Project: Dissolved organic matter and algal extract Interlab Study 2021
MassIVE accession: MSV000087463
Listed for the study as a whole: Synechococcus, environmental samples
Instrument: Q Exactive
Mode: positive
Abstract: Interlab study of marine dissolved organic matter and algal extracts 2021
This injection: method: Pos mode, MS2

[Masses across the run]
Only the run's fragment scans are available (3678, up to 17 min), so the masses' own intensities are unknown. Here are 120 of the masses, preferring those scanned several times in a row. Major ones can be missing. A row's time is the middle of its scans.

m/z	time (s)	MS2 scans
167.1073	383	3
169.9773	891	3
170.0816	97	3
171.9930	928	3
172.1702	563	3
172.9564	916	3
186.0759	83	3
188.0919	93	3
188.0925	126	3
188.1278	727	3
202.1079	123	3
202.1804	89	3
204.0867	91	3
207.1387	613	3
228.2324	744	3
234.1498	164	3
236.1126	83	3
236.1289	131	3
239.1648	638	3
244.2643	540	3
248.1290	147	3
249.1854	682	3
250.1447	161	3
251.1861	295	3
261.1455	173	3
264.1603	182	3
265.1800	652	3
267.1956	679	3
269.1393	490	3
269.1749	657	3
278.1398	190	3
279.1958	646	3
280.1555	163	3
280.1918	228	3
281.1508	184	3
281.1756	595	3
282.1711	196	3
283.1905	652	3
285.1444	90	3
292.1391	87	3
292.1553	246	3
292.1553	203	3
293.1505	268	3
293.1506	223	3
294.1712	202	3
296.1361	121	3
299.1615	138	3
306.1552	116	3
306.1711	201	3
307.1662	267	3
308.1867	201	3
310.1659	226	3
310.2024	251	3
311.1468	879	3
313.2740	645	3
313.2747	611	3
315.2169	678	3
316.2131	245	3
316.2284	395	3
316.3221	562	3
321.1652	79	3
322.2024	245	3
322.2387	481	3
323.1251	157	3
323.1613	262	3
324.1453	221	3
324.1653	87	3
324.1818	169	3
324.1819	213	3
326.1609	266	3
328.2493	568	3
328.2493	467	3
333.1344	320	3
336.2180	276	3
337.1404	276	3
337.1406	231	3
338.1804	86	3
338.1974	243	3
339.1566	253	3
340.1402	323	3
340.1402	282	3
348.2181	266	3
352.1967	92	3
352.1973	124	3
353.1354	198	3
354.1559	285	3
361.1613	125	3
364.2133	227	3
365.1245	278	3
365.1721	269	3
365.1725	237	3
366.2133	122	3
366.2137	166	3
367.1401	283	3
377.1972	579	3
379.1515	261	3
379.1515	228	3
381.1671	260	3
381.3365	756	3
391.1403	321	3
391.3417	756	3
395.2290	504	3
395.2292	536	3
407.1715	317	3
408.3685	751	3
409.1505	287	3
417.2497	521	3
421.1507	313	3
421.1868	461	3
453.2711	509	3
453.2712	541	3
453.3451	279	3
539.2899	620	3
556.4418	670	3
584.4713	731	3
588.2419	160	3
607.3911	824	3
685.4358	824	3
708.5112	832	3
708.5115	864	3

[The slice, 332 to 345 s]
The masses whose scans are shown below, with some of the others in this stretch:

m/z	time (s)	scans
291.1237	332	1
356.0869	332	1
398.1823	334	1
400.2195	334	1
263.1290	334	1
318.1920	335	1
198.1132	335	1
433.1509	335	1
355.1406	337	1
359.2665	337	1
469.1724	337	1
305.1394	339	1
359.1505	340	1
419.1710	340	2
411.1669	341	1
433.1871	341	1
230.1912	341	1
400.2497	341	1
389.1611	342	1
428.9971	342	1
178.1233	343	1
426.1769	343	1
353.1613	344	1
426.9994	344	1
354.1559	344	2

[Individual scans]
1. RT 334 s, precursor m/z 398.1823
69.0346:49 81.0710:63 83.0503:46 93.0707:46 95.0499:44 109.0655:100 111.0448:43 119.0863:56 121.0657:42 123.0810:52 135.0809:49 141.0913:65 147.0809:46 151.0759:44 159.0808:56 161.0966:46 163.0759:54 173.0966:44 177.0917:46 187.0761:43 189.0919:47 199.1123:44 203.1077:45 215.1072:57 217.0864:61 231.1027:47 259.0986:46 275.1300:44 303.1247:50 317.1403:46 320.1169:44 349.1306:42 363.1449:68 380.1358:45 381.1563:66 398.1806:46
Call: Tentative composition C19H28NO8+. (p = 0.57).
Possible structures for C19H24O8 [M+NH4]+ (probability):
  CC(=O)OCC12C(C=C(C)C(=O)C1O)OC1C(O)C(C(C)=O)C2(C)C12CO2 0.13
  8-Oxodiacetoxyscirpenol, CC(=O)OCC12CC(=O)C(C)=CC1OC1C(O)C(OC(C)=O)C2(C)C12CO2 0.10
  3,15-Diacetyldeoxynivalenol, CC(=O)OCC12C(C=C(C)C(=O)C1O)OC1C(OC(C)=O)CC2(C)C12CO2 0.08
  CC(=O)CC12C(C=C(C)C(=O)C1O)OC1C(OC(C)=O)C(O)C2(C)C12CO2 0.07
  other 0.62
Peaks:
  398.1806 = precursor
  381.1563 = C19H25O8+ loss of NH3
  363.1449 = C19H23O7+ loss of H2O + NH3
  349.1306 = C18H21O7+
  317.1403 = C18H21O5+
  303.1247 = C17H19O5+
  275.1300 = C16H19O4+ loss of C3H9NO4
  231.1027 = C14H15O3+ loss of C5H13NO5
  217.0864 = C13H13O3+ loss of C6H15NO5
  215.1072 = C14H15O2+ loss of C5H13NO6
  203.1077 = C13H15O2+ loss of C6H13NO6
  199.1123 = C14H15O+ loss of C5H13NO7
  189.0919 = C12H13O2+
  187.0761 = C12H11O2+
  177.0917 = C11H13O2+
  173.0966 = C12H13O+
  163.0759 = C10H11O2+
  161.0966 = C11H13O+
  159.0808 = C11H11O+
  151.0759 = C9H11O2+
  147.0809 = C10H11O+
  141.0913 = C8H13O2+
  135.0809 = C9H11O+
  121.0657 = C8H9O+
  119.0863 = C9H11+
  111.0448 = C6H7O2+
  109.0655 = C7H9O+
  95.0499 = C6H7O+
  93.0707 = C7H9+
  83.0503 = C5H7O+
  81.0710 = C6H9+
  69.0346 = C4H5O+

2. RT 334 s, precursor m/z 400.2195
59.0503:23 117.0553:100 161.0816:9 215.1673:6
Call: Tentatively COC(=O)COCCOCCOCCOCCOCCOCC(=O)OC (C16H30O10, [M+NH4]+). (p = 0.57).
Possible structures for C16H30O10 [M+NH4]+ (probability):
  COC(=O)COCCOCCOCCOCCOCCOCC(=O)OC 0.57
  other 0.43
Peaks:
  161.0816 = C7H13O4+
  117.0553 = C5H9O3+
  59.0503 = C3H7O+

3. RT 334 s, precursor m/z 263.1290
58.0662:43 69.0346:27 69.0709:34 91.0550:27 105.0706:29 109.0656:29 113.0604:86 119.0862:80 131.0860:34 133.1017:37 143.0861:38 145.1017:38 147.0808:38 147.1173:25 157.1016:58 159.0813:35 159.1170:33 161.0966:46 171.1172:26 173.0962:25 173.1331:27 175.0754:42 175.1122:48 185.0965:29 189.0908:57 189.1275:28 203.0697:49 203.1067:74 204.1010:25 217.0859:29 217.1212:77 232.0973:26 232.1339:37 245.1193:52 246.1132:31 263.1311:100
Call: C15H19O4+; most likely C15H18O4 as [M+H]+. No structure assigned. (p = 0.83).
Peaks:
  263.1311 = precursor
  245.1193 = C15H17O3+ loss of H2O
  217.0859 = C13H13O3+ loss of C2H6O
  203.1067 = C13H15O2+ loss of C2H4O2
  189.1275 = C13H17O+ loss of C2H2O3
  189.0908 = C12H13O2+ loss of C3H6O2
  185.0965 = C13H13O+ loss of C2H6O3
  175.1122 = C12H15O+ loss of C3H4O3
  175.0754 = C11H11O2+ loss of C4H8O2
  173.1331 = C13H17+ loss of C2H2O4
  173.0962 = C12H13O+ loss of C3H6O3
  171.1172 = C13H15+ loss of C2H4O4
  161.0966 = C11H13O+ loss of C4H6O3
  159.1170 = C12H15+ loss of C3H4O4
  159.0813 = C11H11O+ loss of C4H8O3
  157.1016 = C12H13+ loss of C3H6O4
  147.1173 = C11H15+ loss of C4H4O4
  147.0808 = C10H11O+ loss of C5H8O3
  145.1017 = C11H13+ loss of C4H6O4
  143.0861 = C11H11+ loss of C4H8O4
  131.0860 = C10H11+ loss of C5H8O4
  119.0862 = C9H11+ loss of C6H8O4
  113.0604 = C6H9O2+ loss of C9H10O2
  109.0656 = C7H9O+ loss of C8H10O3
  105.0706 = C8H9+ loss of C7H10O4
  91.0550 = C7H7+ loss of C8H12O4
  69.0709 = C5H9+ loss of C10H10O4
  69.0346 = C4H5O+ loss of C11H14O3

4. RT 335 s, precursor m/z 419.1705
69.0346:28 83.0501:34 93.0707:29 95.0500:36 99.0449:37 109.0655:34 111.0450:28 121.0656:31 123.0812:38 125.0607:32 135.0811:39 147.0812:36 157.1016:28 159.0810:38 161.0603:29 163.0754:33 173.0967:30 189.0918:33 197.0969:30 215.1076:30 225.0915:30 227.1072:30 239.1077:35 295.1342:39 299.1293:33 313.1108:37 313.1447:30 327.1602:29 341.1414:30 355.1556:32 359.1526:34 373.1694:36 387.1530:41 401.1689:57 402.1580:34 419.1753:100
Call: C22H27O8+; most likely C22H26O8 as [M+H]+. No structure assigned. (p = 0.73).
Possible structures for C22H26O8 [M+H]+ (probability):
  Liatrin, C=C1C(=O)OC2C=C(C)C3(O)C=CC(C)(CC(OC(=O)C(=CC)COC(C)=O)C12)O3 0.20
  CC(=O)OCC12C(O)CC3(C)OC4(c5ccoc5)CC3(C)C1(CCC(=O)C21CO1)O4 0.03
  other 0.77
Peaks:
  419.1753 = precursor
  359.1526 = C20H23O6+ loss of C2H4O2
  355.1556 = C21H23O5+ loss of CH2O2 + H2O
  341.1414 = C20H21O5+ loss of C2H6O3
  327.1602 = C20H23O4+ loss of C2H4O4
  313.1447 = C19H21O4+ loss of C3H6O4
  299.1293 = C18H19O4+ loss of C4H8O4
  295.1342 = C19H19O3+ loss of C3H8O5
  239.1077 = C16H15O2+ loss of C6H12O6
  227.1072 = C15H15O2+ loss of C7H12O6
  225.0915 = C15H13O2+ loss of C7H14O6
  215.1076 = C14H15O2+
  197.0969 = C14H13O+
  189.0918 = C12H13O2+
  173.0967 = C12H13O+
  163.0754 = C10H11O2+
  161.0603 = C10H9O2+
  159.0810 = C11H11O+
  157.1016 = C12H13+
  147.0812 = C10H11O+
  135.0811 = C9H11O+
  125.0607 = C7H9O2+
  121.0656 = C8H9O+
  111.0450 = C6H7O2+
  109.0655 = C7H9O+
  99.0449 = C5H7O2+
  95.0500 = C6H7O+
  93.0707 = C7H9+
  83.0501 = C5H7O+
  69.0346 = C4H5O+

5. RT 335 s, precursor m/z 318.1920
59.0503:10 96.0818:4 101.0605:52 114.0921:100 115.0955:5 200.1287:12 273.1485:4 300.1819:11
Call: C15H28NO6+; most likely C15H27NO6 as [M+H]+. No structure assigned. (p = 0.95). Likely class: Fatty Acyls.
Peaks:
  300.1819 = C15H26NO5+ loss of H2O
  200.1287 = C10H18NO3+ loss of C5H10O3
  114.0921 = C6H12NO+
  101.0605 = C5H9O2+
  96.0818 = C6H10N+
  59.0503 = C3H7O+

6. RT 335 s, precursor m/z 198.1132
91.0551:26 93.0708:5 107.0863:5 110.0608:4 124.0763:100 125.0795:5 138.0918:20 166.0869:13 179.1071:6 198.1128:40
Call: Ion formula C10H16NO3+; adduct and structure open. (p = 1.00).
Peaks:
  198.1128 = precursor
  166.0869 = C9H12NO2+ loss of CH4O
  138.0918 = C8H12NO+ loss of C2H4O2
  124.0763 = C7H10NO+ loss of C3H6O2
  110.0608 = C6H8NO+ loss of C4H8O2
  107.0863 = C8H11+ loss of C2H5NO3
  93.0708 = C7H9+ loss of C3H7NO3
  91.0551 = C7H7+ loss of C3H9NO3

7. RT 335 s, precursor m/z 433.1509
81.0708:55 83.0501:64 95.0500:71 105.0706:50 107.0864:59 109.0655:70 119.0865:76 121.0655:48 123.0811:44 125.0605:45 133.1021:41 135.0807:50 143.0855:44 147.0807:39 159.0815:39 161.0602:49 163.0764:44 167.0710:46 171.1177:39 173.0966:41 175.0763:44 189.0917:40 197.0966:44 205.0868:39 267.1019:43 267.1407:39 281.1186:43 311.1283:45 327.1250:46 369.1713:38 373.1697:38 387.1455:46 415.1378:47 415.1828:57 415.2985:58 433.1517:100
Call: Tentative composition C22H25O9+. (p = 0.88).
Peaks:
  433.1517 = precursor
  415.1378 = C22H23O8+ loss of H2O
  387.1455 = C21H23O7+ loss of CH2O2
  327.1250 = C19H19O5+ loss of C3H6O4
  311.1283 = C19H19O4+ loss of C3H6O5
  281.1186 = C18H17O3+ loss of C4H8O6
  267.1407 = C18H19O2+ loss of C4H6O7
  267.1019 = C17H15O3+ loss of C5H10O6
  205.0868 = C12H13O3+
  197.0966 = C14H13O+
  189.0917 = C12H13O2+
  175.0763 = C11H11O2+
  173.0966 = C12H13O+
  171.1177 = C13H15+
  167.0710 = C9H11O3+
  163.0764 = C10H11O2+
  161.0602 = C10H9O2+
  159.0815 = C11H11O+
  147.0807 = C10H11O+
  143.0855 = C11H11+
  135.0807 = C9H11O+
  125.0605 = C7H9O2+
  121.0655 = C8H9O+
  119.0865 = C9H11+
  109.0655 = C7H9O+
  107.0864 = C8H11+
  105.0706 = C8H9+
  95.0500 = C6H7O+
  83.0501 = C5H7O+
  81.0708 = C6H9+

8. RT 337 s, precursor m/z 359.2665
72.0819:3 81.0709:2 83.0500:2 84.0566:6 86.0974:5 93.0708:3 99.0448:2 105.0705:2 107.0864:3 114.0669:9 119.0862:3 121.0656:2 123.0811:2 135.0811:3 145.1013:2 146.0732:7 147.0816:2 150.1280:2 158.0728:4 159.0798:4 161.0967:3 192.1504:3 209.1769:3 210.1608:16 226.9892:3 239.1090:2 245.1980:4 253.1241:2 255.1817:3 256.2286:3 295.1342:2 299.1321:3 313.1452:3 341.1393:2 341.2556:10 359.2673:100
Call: Tentative composition C17H35N4O4+. (p = 0.64).
Peaks:
  359.2673 = precursor
  341.2556 = C17H33N4O3+ loss of H2O
  256.2286 = C15H30NO2+ loss of C2H5N3O2
  255.1817 = C12H23N4O2+ loss of C5H12O2
  245.1980 = C11H25N4O2+ loss of C6H10O2
  210.1608 = C11H20N3O+ loss of C6H15NO3
  209.1769 = C11H21N4+ loss of C6H14O4
  192.1504 = C11H18N3+
  161.0967 = C11H13O+
  159.0798 = C9H9N3+•
  158.0728 = C9H8N3+
  150.1280 = C10H16N+
  147.0816 = C10H11O+
  146.0732 = C10H10O+•
  145.1013 = C11H13+
  135.0811 = C9H11O+
  121.0656 = C8H9O+
  119.0862 = C9H11+
  114.0669 = C4H8N3O+
  107.0864 = C8H11+
  105.0705 = C8H9+
  99.0448 = C5H7O2+
  93.0708 = C7H9+
  86.0974 = C5H12N+
  84.0566 = C3H6N3+
  83.0500 = C5H7O+
  81.0709 = C6H9+
  72.0819 = C4H10N+

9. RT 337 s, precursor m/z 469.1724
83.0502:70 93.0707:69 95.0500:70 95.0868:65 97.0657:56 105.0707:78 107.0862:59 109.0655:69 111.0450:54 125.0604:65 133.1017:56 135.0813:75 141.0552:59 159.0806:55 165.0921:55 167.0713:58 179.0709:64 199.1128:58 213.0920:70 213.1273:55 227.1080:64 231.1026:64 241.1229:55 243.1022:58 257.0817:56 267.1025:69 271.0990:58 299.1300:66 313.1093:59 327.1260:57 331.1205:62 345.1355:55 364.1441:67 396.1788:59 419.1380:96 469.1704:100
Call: Tentative composition C22H29O11+. (p = 0.68).
Peaks:
  469.1704 = precursor
  419.1380 = C21H23O9+
  396.1788 = C20H28O8+•
  345.1355 = C19H21O6+ loss of C3H8O5
  331.1205 = C18H19O6+ loss of C4H10O5
  327.1260 = C19H19O5+
  299.1300 = C18H19O4+ loss of C4H10O7
  271.0990 = C16H15O4+ loss of C6H14O7
  257.0817 = C15H13O4+
  243.1022 = C15H15O3+
  241.1229 = C16H17O2+
  231.1026 = C14H15O3+
  227.1080 = C15H15O2+
  213.1273 = C15H17O+
  213.0920 = C14H13O2+
  199.1128 = C14H15O+
  179.0709 = C10H11O3+
  167.0713 = C9H11O3+
  165.0921 = C10H13O2+
  159.0806 = C11H11O+
  141.0552 = C7H9O3+
  135.0813 = C9H11O+
  125.0604 = C7H9O2+
  111.0450 = C6H7O2+
  109.0655 = C7H9O+
  107.0862 = C8H11+
  105.0707 = C8H9+
  97.0657 = C6H9O+
  95.0868 = C7H11+
  95.0500 = C6H7O+
  93.0707 = C7H9+
  83.0502 = C5H7O+

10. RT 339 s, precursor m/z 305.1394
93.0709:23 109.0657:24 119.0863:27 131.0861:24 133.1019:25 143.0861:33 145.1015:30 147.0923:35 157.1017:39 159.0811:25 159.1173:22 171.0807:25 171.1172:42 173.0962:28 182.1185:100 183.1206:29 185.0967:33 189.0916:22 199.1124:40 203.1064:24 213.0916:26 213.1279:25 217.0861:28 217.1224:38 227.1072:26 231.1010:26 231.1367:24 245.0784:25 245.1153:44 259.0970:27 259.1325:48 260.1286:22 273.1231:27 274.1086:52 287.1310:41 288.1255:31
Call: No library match. No formula scored well. Neutral losses: C2H6O to 259.0970, C5H8O4 to 173.0962, C6H10O4 to 159.0811, C6H10O5 to 143.0861. Low-mass fragments fit 171.1172 C13H15+, 159.1173 C12H15+, 157.1017 C12H13+, 147.0923 C9H11N2+, 145.1015 C11H13+, 143.0861 C11H11+, 131.0861 C10H11+, 119.0863 C9H11+, 109.0657 C7H9O+, 93.0709 C7H9+.

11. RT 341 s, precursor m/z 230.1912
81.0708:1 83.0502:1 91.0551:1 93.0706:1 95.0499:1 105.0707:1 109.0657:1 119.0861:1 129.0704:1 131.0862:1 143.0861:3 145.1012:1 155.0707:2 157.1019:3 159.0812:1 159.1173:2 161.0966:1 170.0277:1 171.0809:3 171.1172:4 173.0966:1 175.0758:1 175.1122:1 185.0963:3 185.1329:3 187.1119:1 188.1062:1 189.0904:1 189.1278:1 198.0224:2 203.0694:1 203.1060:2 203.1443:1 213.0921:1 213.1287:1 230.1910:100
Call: Tentative composition C16H24N+.

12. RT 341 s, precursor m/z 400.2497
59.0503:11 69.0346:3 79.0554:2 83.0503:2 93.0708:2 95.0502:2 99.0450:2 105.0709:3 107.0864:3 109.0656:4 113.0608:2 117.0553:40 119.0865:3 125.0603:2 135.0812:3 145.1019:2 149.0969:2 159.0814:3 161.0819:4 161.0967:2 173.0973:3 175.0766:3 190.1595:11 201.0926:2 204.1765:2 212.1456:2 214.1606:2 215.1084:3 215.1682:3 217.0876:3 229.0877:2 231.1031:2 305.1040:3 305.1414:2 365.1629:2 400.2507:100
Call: Tentative composition C24H34NO4+. (p = 0.72).
Peaks:
  400.2507 = precursor
  231.1031 = C14H15O3+ loss of C10H19NO
  229.0877 = C14H13O3+ loss of C10H21NO
  217.0876 = C13H13O3+ loss of C11H21NO
  215.1084 = C14H15O2+ loss of C10H19NO2
  214.1606 = C15H20N+ loss of C9H14O4
  212.1456 = C15H18N+ loss of C9H16O4
  204.1765 = C14H22N+ loss of C10H12O4
  201.0926 = C13H13O2+ loss of C11H21NO2
  190.1595 = C13H20N+
  175.0766 = C11H11O2+
  173.0973 = C12H13O+
  161.0967 = C11H13O+
  161.0819 = C7H13O4+
  159.0814 = C11H11O+
  149.0969 = C10H13O+
  145.1019 = C11H13+
  135.0812 = C9H11O+
  125.0603 = C7H9O2+
  119.0865 = C9H11+
  117.0553 = C5H9O3+
  113.0608 = C6H9O2+
  109.0656 = C7H9O+
  107.0864 = C8H11+
  105.0709 = C8H9+
  99.0450 = C5H7O2+
  95.0502 = C6H7O+
  93.0708 = C7H9+
  83.0503 = C5H7O+
  79.0554 = C6H7+
  69.0346 = C4H5O+
  59.0503 = C3H7O+

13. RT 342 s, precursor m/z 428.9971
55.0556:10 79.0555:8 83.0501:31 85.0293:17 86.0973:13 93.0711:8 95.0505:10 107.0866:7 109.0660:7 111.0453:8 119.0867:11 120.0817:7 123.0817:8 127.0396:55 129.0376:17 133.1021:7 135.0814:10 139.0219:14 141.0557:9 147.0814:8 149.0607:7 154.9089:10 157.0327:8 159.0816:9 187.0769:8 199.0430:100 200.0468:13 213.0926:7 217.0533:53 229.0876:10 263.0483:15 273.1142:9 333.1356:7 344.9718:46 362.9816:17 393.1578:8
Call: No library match. No formula scored well. Low-mass fragments fit 141.0557 C7H9O3+, 135.0814 C9H11O+, 120.0817 C8H10N+, 119.0867 C9H11+, 111.0453 C6H7O2+, 109.0660 C7H9O+, 107.0866 C8H11+, 95.0505 C6H7O+, 93.0711 C7H9+, 86.0973 C5H12N+, 85.0293 C4H5O2+, 83.0501 C5H7O+, 79.0555 C6H7+, 55.0556 C4H7+.

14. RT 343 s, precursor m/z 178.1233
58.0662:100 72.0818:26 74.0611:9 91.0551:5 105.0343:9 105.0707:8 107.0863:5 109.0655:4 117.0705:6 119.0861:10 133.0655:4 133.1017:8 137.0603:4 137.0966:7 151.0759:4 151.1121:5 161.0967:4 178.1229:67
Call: C11H16NO+; most likely C11H15NO as [M+H]+. No structure assigned. (p = 0.83).
Possible structures (probability):
  3-(dimethylamino)-1-phenylpropan-1-one, CN(C)CCC(=O)c1ccccc1 as [M+H]+ 0.06
  3,3-dimethyl-2-phenyl-1,3-oxazolidin-3-ium, C[N+]1(C)CCOC1c1ccccc1 as [M]+ 0.04
  other 0.90
Peaks:
  178.1229 = precursor
  161.0967 = C11H13O+ loss of NH3
  151.1121 = C10H15O+ loss of HCN
  137.0966 = C9H13O+ loss of C2H3N
  133.0655 = C9H9O+ loss of C2H7N
  119.0861 = C9H11+ loss of C2H5NO
  117.0705 = C9H9+ loss of C2H7NO
  109.0655 = C7H9O+ loss of C4H7N
  107.0863 = C8H11+ loss of C3H5NO
  105.0707 = C8H9+ loss of C3H7NO
  105.0343 = C7H5O+ loss of C4H11N
  91.0551 = C7H7+ loss of C4H9NO
  74.0611 = C3H8NO+ loss of C8H8
  72.0818 = C4H10N+ loss of C7H6O
  58.0662 = C3H8N+ loss of C8H8O

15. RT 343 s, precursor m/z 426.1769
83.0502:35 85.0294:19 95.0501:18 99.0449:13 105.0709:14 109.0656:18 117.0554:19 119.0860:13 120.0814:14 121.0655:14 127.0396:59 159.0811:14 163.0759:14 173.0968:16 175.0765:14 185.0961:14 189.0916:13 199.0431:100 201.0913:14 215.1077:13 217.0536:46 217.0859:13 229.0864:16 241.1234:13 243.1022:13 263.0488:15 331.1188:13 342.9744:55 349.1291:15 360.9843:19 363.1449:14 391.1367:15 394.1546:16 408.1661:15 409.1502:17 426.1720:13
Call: Tentative composition C20H28NO9+. Another ion of the same compound would help confirm this. (p = 0.74).
Peaks:
  409.1502 = C20H25O9+ loss of NH3
  408.1661 = C20H26NO8+ loss of H2O
  363.1449 = C19H23O7+ loss of CH5NO2
  349.1291 = C18H21O7+ loss of C2H7NO2
  331.1188 = C18H19O6+
  243.1022 = C15H15O3+ loss of C5H13NO6
  241.1234 = C16H17O2+ loss of C4H11NO7
  229.0864 = C14H13O3+ loss of C6H15NO6
  217.0859 = C13H13O3+
  215.1077 = C14H15O2+
  201.0913 = C13H13O2+
  189.0916 = C12H13O2+
  185.0961 = C13H13O+
  175.0765 = C11H11O2+
  173.0968 = C12H13O+
  163.0759 = C10H11O2+
  159.0811 = C11H11O+
  127.0396 = C6H7O3+
  121.0655 = C8H9O+
  119.0860 = C9H11+
  117.0554 = C5H9O3+
  109.0656 = C7H9O+
  105.0709 = C8H9+
  99.0449 = C5H7O2+
  95.0501 = C6H7O+
  85.0294 = C4H5O2+
  83.0502 = C5H7O+

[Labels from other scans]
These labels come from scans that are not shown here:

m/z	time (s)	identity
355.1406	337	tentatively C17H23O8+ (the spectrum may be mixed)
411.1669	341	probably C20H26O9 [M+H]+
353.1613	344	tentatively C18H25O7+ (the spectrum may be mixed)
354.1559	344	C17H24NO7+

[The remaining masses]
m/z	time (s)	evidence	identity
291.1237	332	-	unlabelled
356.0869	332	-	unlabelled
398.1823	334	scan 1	tentatively C19H28NO8+
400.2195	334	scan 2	tentatively COC(=O)COCCOCCOCCOCCOCCOCC(=O)OC, C16H30O10 [M+NH4]+, usually a lab contaminant
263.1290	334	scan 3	probably C15H18O4 [M+H]+
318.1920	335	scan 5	probably C15H27NO6 [M+H]+
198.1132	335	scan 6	C10H16NO3+
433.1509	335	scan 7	tentatively C22H25O9+
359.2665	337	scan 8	tentatively C17H35N4O4+
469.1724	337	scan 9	tentatively C22H29O11+
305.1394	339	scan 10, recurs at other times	unlabelled (perhaps background, or a peak's tail)
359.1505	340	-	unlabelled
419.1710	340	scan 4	probably C22H26O8 [M+H]+
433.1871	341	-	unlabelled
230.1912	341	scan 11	tentatively C16H24N+
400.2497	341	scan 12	tentatively C24H34NO4+
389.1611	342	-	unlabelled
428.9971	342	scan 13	unlabelled
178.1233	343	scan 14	probably C11H15NO [M+H]+
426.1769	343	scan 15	tentatively C20H28NO9+
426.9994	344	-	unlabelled